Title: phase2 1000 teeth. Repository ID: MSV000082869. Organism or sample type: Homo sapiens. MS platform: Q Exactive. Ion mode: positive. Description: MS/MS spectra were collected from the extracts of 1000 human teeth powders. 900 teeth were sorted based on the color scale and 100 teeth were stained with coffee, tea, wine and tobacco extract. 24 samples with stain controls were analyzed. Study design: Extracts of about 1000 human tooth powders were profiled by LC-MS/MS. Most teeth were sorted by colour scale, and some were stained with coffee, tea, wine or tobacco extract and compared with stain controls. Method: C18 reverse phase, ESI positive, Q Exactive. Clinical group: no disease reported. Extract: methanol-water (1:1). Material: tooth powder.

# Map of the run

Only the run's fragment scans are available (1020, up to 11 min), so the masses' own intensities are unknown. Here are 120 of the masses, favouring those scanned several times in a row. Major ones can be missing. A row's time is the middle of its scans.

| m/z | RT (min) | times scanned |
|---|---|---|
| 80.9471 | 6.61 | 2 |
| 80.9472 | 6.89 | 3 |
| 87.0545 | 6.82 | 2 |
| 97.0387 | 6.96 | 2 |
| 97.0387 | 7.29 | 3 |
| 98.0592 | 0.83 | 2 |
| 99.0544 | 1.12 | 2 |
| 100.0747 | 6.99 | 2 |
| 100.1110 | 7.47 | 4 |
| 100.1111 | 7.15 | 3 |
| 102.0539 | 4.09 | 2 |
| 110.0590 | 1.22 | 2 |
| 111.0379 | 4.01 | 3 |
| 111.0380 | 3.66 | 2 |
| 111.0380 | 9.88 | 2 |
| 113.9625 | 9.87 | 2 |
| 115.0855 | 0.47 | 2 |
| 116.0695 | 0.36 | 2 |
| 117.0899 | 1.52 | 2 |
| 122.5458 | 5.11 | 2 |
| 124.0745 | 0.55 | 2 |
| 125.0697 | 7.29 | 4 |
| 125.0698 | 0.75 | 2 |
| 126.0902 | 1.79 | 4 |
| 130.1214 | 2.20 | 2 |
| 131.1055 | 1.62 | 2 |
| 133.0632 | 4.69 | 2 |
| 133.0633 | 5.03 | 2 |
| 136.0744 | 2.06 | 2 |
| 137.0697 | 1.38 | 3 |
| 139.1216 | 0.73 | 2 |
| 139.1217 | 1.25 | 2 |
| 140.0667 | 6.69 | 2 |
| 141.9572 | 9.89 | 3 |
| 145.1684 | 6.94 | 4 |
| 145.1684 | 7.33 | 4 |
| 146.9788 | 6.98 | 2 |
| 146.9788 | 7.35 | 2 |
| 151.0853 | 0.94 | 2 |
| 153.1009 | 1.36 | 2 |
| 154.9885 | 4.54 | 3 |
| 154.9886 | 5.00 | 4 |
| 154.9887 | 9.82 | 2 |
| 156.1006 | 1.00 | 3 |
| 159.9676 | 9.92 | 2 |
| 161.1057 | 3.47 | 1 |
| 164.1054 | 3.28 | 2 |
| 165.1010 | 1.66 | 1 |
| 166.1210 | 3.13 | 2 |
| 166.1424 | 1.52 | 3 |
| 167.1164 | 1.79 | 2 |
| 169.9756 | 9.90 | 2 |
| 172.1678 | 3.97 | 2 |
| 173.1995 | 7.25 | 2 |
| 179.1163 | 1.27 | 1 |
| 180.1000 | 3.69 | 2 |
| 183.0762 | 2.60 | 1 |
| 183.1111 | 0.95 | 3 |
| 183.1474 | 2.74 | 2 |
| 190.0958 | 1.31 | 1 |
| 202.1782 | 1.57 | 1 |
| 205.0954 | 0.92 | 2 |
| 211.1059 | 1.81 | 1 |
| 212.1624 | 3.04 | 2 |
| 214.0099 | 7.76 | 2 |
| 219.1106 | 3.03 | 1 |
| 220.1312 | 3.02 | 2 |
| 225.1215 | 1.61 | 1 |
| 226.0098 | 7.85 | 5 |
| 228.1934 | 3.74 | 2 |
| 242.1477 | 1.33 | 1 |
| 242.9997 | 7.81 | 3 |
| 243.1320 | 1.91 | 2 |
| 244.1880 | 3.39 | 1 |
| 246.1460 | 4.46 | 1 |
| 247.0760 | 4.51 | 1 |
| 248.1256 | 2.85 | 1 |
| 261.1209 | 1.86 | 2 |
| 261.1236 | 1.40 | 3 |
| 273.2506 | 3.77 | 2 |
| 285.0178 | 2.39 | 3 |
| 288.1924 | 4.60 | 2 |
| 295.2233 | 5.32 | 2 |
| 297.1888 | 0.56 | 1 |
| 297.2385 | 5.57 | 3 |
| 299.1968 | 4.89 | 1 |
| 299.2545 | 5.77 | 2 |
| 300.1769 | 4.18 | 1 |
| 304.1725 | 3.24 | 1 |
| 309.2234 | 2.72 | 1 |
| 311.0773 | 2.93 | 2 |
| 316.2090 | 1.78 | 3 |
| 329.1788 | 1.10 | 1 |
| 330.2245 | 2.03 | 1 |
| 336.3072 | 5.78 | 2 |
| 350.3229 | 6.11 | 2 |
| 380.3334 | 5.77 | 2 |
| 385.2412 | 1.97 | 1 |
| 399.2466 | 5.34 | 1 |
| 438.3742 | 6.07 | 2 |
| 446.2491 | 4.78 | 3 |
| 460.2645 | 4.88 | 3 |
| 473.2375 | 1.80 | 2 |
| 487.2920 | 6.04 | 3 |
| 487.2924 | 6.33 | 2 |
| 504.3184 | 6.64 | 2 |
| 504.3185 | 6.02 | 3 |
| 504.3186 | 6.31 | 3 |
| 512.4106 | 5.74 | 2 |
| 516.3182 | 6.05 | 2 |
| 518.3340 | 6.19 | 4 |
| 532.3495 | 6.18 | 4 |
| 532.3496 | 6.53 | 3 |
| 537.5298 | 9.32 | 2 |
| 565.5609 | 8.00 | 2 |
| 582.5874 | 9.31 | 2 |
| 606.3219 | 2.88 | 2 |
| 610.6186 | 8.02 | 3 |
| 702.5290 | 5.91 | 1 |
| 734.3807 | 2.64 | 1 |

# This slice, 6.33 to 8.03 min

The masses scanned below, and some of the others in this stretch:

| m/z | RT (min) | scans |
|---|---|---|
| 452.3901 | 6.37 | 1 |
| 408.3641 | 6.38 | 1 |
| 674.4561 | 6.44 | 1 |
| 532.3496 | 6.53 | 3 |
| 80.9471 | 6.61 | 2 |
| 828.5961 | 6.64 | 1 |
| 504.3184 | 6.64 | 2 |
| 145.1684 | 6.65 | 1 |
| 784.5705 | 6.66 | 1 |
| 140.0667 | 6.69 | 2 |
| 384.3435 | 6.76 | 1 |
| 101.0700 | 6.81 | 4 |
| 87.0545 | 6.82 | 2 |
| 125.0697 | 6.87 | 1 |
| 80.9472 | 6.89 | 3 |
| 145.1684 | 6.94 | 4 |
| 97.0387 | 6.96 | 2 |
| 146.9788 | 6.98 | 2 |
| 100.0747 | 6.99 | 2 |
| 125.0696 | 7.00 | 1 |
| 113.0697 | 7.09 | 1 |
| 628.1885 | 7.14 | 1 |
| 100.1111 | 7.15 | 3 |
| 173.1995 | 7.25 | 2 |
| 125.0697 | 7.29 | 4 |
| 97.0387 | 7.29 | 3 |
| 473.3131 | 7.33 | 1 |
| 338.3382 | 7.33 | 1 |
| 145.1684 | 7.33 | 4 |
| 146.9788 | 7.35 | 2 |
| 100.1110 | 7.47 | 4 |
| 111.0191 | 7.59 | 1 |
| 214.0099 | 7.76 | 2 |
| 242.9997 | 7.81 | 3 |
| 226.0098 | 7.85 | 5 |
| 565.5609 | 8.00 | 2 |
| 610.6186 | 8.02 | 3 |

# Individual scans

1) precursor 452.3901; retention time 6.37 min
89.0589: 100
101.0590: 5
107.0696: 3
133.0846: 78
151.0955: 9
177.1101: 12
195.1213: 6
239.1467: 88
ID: [M+NH4]+ of C24H50O6; probably CCCCCCCCCCCCCCOCCOCCOCCOCCOCCO or a near isomer. Likely class: Organooxygen compounds.
Fragment ions:
  239.1467 C10H23O6+
  195.1213 C8H19O5+
  151.0955 C6H15O4+
  101.0590 C5H9O2+

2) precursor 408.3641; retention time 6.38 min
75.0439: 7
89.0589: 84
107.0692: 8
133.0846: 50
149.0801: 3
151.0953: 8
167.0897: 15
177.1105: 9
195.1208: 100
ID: Tentatively 2-[2-[2-(2-tetradecoxyethoxy)ethoxy]ethoxy]ethanol, CCCCCCCCCCCCCCOCCOCCOCCOCCO or a related isomer (C22H46O5, [M+NH4]+). Likely class: Organooxygen compounds.
Fragment ions:
  195.1208 C8H19O5+
  167.0897 C6H15O5+
  151.0953 C6H15O4+
  107.0692 C4H11O3+
  75.0439 C3H7O2+

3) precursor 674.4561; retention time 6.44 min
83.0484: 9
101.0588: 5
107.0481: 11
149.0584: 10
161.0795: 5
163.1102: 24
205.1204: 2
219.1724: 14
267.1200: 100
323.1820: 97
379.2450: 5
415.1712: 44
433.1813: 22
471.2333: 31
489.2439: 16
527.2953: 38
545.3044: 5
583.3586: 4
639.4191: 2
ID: [M+NH4]+ of C39H60O8, probably CC(C)(C)c1cc(CCC(=O)OCC(CO)(CO)COC(=O)CCc2cc(C(C)(C)C)c(O)c(C(C)(C)C)c2)cc(C(C)(C)C)c1O. Likely class: Benzene and substituted derivatives.
Fragment ions:
  545.3044 C31H45O8+
  489.2439 C27H37O8+
  433.1813 C23H29O8+
  379.2450 C22H35O5+
  323.1820 C18H27O5+
  267.1200 C14H19O5+
  219.1724 C15H23O+ (piece *Cc1cc(C(C)(C)C)c(O)c(C(C)(C)C)c1)
  163.1102 C11H15O+
  161.0795 C7H13O4+
  149.0584 C9H9O2+
  107.0481 C7H7O+ hydroxybenzyl
  101.0588 C5H9O2+
  83.0484 C5H7O+
Ranked candidates for C39H60O8 [M+NH4]+:
  CC(C)(C)c1cc(CCC(=O)OCC(CO)(CO)COC(=O)CCc2cc(C(C)(C)C)c(O)c(C(C)(C)C)c2)cc(C(C)(C)C)c1O (0.77)
  none of these (0.23)

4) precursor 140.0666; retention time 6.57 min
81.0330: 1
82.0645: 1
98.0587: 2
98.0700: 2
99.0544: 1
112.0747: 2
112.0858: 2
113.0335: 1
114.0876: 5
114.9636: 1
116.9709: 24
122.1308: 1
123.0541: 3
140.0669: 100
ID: Reads as inorganic or metal-containing ion. This scan alone may not settle the call.

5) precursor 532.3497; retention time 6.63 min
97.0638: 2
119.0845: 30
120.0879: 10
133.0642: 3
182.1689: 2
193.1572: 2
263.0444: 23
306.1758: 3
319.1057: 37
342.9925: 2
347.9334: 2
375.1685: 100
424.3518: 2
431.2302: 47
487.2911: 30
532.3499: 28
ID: Best ion formula, uncertain: C31H48NO6+. The selected precursor is its M+2 isotope peak.

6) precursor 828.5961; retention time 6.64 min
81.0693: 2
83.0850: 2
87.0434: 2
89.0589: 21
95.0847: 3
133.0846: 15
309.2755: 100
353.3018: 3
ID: Tentatively CCCCCCCCC=CCCCCCCCC(=O)OCCOCCOCCOCCOCCOCCOCCOCCOCCOCCOCCOCCO or a related isomer (C42H82O14, [M+NH4]+).
Fragment ions:
  309.2755 C20H37O2+
  133.0846 C6H13O3+
  89.0589 C4H9O2+

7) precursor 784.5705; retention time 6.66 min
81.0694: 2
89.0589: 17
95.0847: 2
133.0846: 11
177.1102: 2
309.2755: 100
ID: Likely formula C40H78O13 ([M+NH4]+, ion C40H82NO13+).
Fragment ions:
  309.2755 C20H37O2+
  133.0846 C6H13O3+
  89.0589 C4H9O2+
Ranked candidates for C40H78O13 [M+NH4]+:
  CCCCCCCCC=CCCCCCCCC(=O)OCCOCCOCCOCCOCCOCCOCCOCCOCCOCCOCCO (in silico) (0.20)
  none of these (0.80)

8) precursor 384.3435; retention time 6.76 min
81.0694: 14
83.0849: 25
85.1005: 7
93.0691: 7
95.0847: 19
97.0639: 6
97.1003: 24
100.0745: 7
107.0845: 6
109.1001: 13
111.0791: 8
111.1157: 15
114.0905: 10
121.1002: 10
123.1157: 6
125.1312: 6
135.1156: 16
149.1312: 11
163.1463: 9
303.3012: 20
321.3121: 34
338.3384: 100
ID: Likely formula C23H45NO3 ([M+H]+, ion C23H46NO3+).
Fragment ions:
  338.3384 C22H44NO+
  321.3121 C22H41O+
  303.3012 C22H39+
  163.1463 C12H19+
  149.1312 C11H17+
  135.1156 C10H15+
  125.1312 C9H17+
  123.1157 C9H15+
  121.1002 C9H13+
  114.0905 C6H12NO+
  111.1157 C8H15+
  111.0791 C7H11O+
  109.1001 C8H13+
  107.0845 C8H11+
  100.0745 C5H10NO+
  97.1003 C7H13+
  97.0639 C6H9O+
  95.0847 C7H11+
  93.0691 C7H9+
  85.1005 C6H13+
  83.0849 C6H11+
  81.0694 C6H9+
Ranked candidates for C23H45NO3 [M+H]+:
  23-amino-23-oxotricosanoic acid, NC(=O)CCCCCCCCCCCCCCCCCCCCCC(=O)O (0.14)
  none of these (0.86)

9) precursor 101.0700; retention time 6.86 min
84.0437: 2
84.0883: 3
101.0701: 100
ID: Likely formula C4H8N2O ([M+H]+, ion C4H9N2O+).

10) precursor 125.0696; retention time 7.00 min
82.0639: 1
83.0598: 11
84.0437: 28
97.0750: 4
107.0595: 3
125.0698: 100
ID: Ion formula C6H9N2O+; adduct and structure open.
Fragment ions:
  125.0698 precursor
  107.0595 C6H7N2+
  97.0750 C5H9N2+
  84.0437 C4H6NO+
  83.0598 C4H7N2+

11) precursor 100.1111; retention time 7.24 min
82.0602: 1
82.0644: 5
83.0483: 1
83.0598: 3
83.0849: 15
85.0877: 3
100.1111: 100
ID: Ion formula C6H14N+; adduct and structure open.
Fragment ions:
  100.1111 precursor
  83.0849 C6H11+

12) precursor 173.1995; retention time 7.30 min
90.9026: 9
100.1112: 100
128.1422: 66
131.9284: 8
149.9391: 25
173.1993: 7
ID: Likely formula C10H24N2 ([M+H]+, ion C10H25N2+). Likely class: Organonitrogen compounds.
Fragment ions:
  173.1993 precursor
  128.1422 C8H18N+
  100.1112 C6H14N+

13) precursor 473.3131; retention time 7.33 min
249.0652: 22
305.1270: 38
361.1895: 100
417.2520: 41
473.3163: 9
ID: Likely formula C29H45O3P ([M+H]+, ion C29H46O3P+). Likely class: Benzene and substituted derivatives.
Fragment ions:
  473.3163 precursor
  417.2520 C25H38O3P+
  361.1895 C21H30O3P+
  305.1270 C17H22O3P+
  249.0652 C13H14O3P+
Ranked candidates for C29H45O3P [M+H]+:
  CC(C)(C)c1ccc(OP(C)(=O)Oc2ccc(C(C)(C)C)cc2C(C)(C)C)c(C(C)(C)C)c1 (0.25)
  bis(2,4-ditert-butylphenyl) methyl phosphite, COP(Oc1ccc(C(C)(C)C)cc1C(C)(C)C)Oc1ccc(C(C)(C)C)cc1C(C)(C)C (0.14)
  Cc1cc(C(C)(C)C)c(OP(O)Oc2ccc(C(C)(C)C)cc2C(C)(C)C)c(C(C)(C)C)c1 (0.11)
  none of these (0.50)

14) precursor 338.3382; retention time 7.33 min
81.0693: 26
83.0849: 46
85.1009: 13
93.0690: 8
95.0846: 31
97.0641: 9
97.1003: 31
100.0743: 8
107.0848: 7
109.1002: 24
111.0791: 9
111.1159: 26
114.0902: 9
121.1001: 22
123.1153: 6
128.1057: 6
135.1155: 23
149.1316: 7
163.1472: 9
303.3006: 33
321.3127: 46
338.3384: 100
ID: Lipid FA 22:1 amide (C22H43NO, [M+H]+); chains and positions are not fixed.
Fragment ions:
  338.3384 precursor
  321.3127 C22H41O+
  303.3006 C22H39+
  163.1472 C12H19+
  149.1316 C11H17+
  135.1155 C10H15+
  128.1057 C7H14NO+
  123.1153 C9H15+
  121.1001 C9H13+
  114.0902 C6H12NO+
  111.1159 C8H15+
  111.0791 C7H11O+
  109.1002 C8H13+
  107.0848 C8H11+
  100.0743 C5H10NO+
  97.1003 C7H13+
  97.0641 C6H9O+
  95.0846 C7H11+
  93.0690 C7H9+
  85.1009 C6H13+
  83.0849 C6H11+
  81.0693 C6H9+

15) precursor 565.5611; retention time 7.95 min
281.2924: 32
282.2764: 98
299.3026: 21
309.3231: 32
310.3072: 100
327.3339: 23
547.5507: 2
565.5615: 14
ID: Ion formula C36H73N2O2+; adduct and structure open. Likely class: Fatty Acyls.
Fragment ions:
  565.5615 precursor
  327.3339 C20H43N2O+
  310.3072 C20H40NO+
  309.3231 C20H41N2+
  299.3026 C18H39N2O+
  282.2764 C18H36NO+
  281.2924 C18H37N2+

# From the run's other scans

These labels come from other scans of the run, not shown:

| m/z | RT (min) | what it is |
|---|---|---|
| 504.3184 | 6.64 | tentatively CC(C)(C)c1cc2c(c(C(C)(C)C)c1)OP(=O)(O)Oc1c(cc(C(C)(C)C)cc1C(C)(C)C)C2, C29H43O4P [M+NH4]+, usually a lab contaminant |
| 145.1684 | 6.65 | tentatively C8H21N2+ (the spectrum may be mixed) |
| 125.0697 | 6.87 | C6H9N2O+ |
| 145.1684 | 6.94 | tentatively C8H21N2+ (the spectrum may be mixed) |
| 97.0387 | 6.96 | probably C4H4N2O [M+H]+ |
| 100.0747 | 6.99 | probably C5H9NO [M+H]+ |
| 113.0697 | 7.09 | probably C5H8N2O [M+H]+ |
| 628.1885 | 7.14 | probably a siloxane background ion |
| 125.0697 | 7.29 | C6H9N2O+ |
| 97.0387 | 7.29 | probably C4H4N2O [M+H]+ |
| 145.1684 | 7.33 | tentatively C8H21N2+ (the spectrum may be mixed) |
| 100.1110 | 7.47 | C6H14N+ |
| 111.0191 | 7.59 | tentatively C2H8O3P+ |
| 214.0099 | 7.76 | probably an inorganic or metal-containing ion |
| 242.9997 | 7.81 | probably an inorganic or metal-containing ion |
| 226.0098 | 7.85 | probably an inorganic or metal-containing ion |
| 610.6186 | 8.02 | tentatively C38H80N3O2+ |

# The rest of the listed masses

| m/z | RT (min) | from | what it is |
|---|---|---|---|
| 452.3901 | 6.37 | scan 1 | likely CCCCCCCCCCCCCCOCCOCCOCCOCCOCCO or an isomer, C24H50O6 [M+NH4]+, usually a lab contaminant |
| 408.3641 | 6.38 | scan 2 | tentatively 2-[2-[2-(2-tetradecoxyethoxy)ethoxy]ethoxy]ethanol or an isomer, C22H46O5 [M+NH4]+, usually a lab contaminant |
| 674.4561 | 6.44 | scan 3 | likely CC(C)(C)c1cc(CCC(=O)OCC(CO)(CO)COC(=O)CCc2cc(C(C)(C)C)c(O)c(C(C)(C)C)c2)cc(C(C)(C)C)c1O, C39H60O8 [M+NH4]+, usually a lab contaminant |
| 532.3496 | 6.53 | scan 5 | perhaps an isotope peak of C31H48NO6+ |
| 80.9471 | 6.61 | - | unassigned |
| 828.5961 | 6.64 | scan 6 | tentatively CCCCCCCCC=CCCCCCCCC(=O)OCCOCCOCCOCCOCCOCCOCCOCCOCCOCCOCCOCCO or an isomer, C42H82O14 [M+NH4]+, usually a lab contaminant |
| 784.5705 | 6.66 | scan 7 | probably C40H78O13 [M+NH4]+ |
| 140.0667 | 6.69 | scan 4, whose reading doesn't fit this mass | unassigned |
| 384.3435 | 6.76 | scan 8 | probably C23H45NO3 [M+H]+ |
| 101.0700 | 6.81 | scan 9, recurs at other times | probably C4H8N2O [M+H]+ (perhaps background, or a peak's tail) |
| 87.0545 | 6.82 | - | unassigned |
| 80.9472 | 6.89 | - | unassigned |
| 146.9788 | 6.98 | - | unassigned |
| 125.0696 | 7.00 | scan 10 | C6H9N2O+ |
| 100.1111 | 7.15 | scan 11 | C6H14N+ |
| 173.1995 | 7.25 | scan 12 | probably C10H24N2 [M+H]+ |
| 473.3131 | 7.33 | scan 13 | probably C29H45O3P [M+H]+ |
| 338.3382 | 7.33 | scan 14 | FA 22:1 amide, C22H43NO [M+H]+, usually a lab contaminant |
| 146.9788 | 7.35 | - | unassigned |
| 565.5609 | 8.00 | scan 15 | C36H73N2O2+ |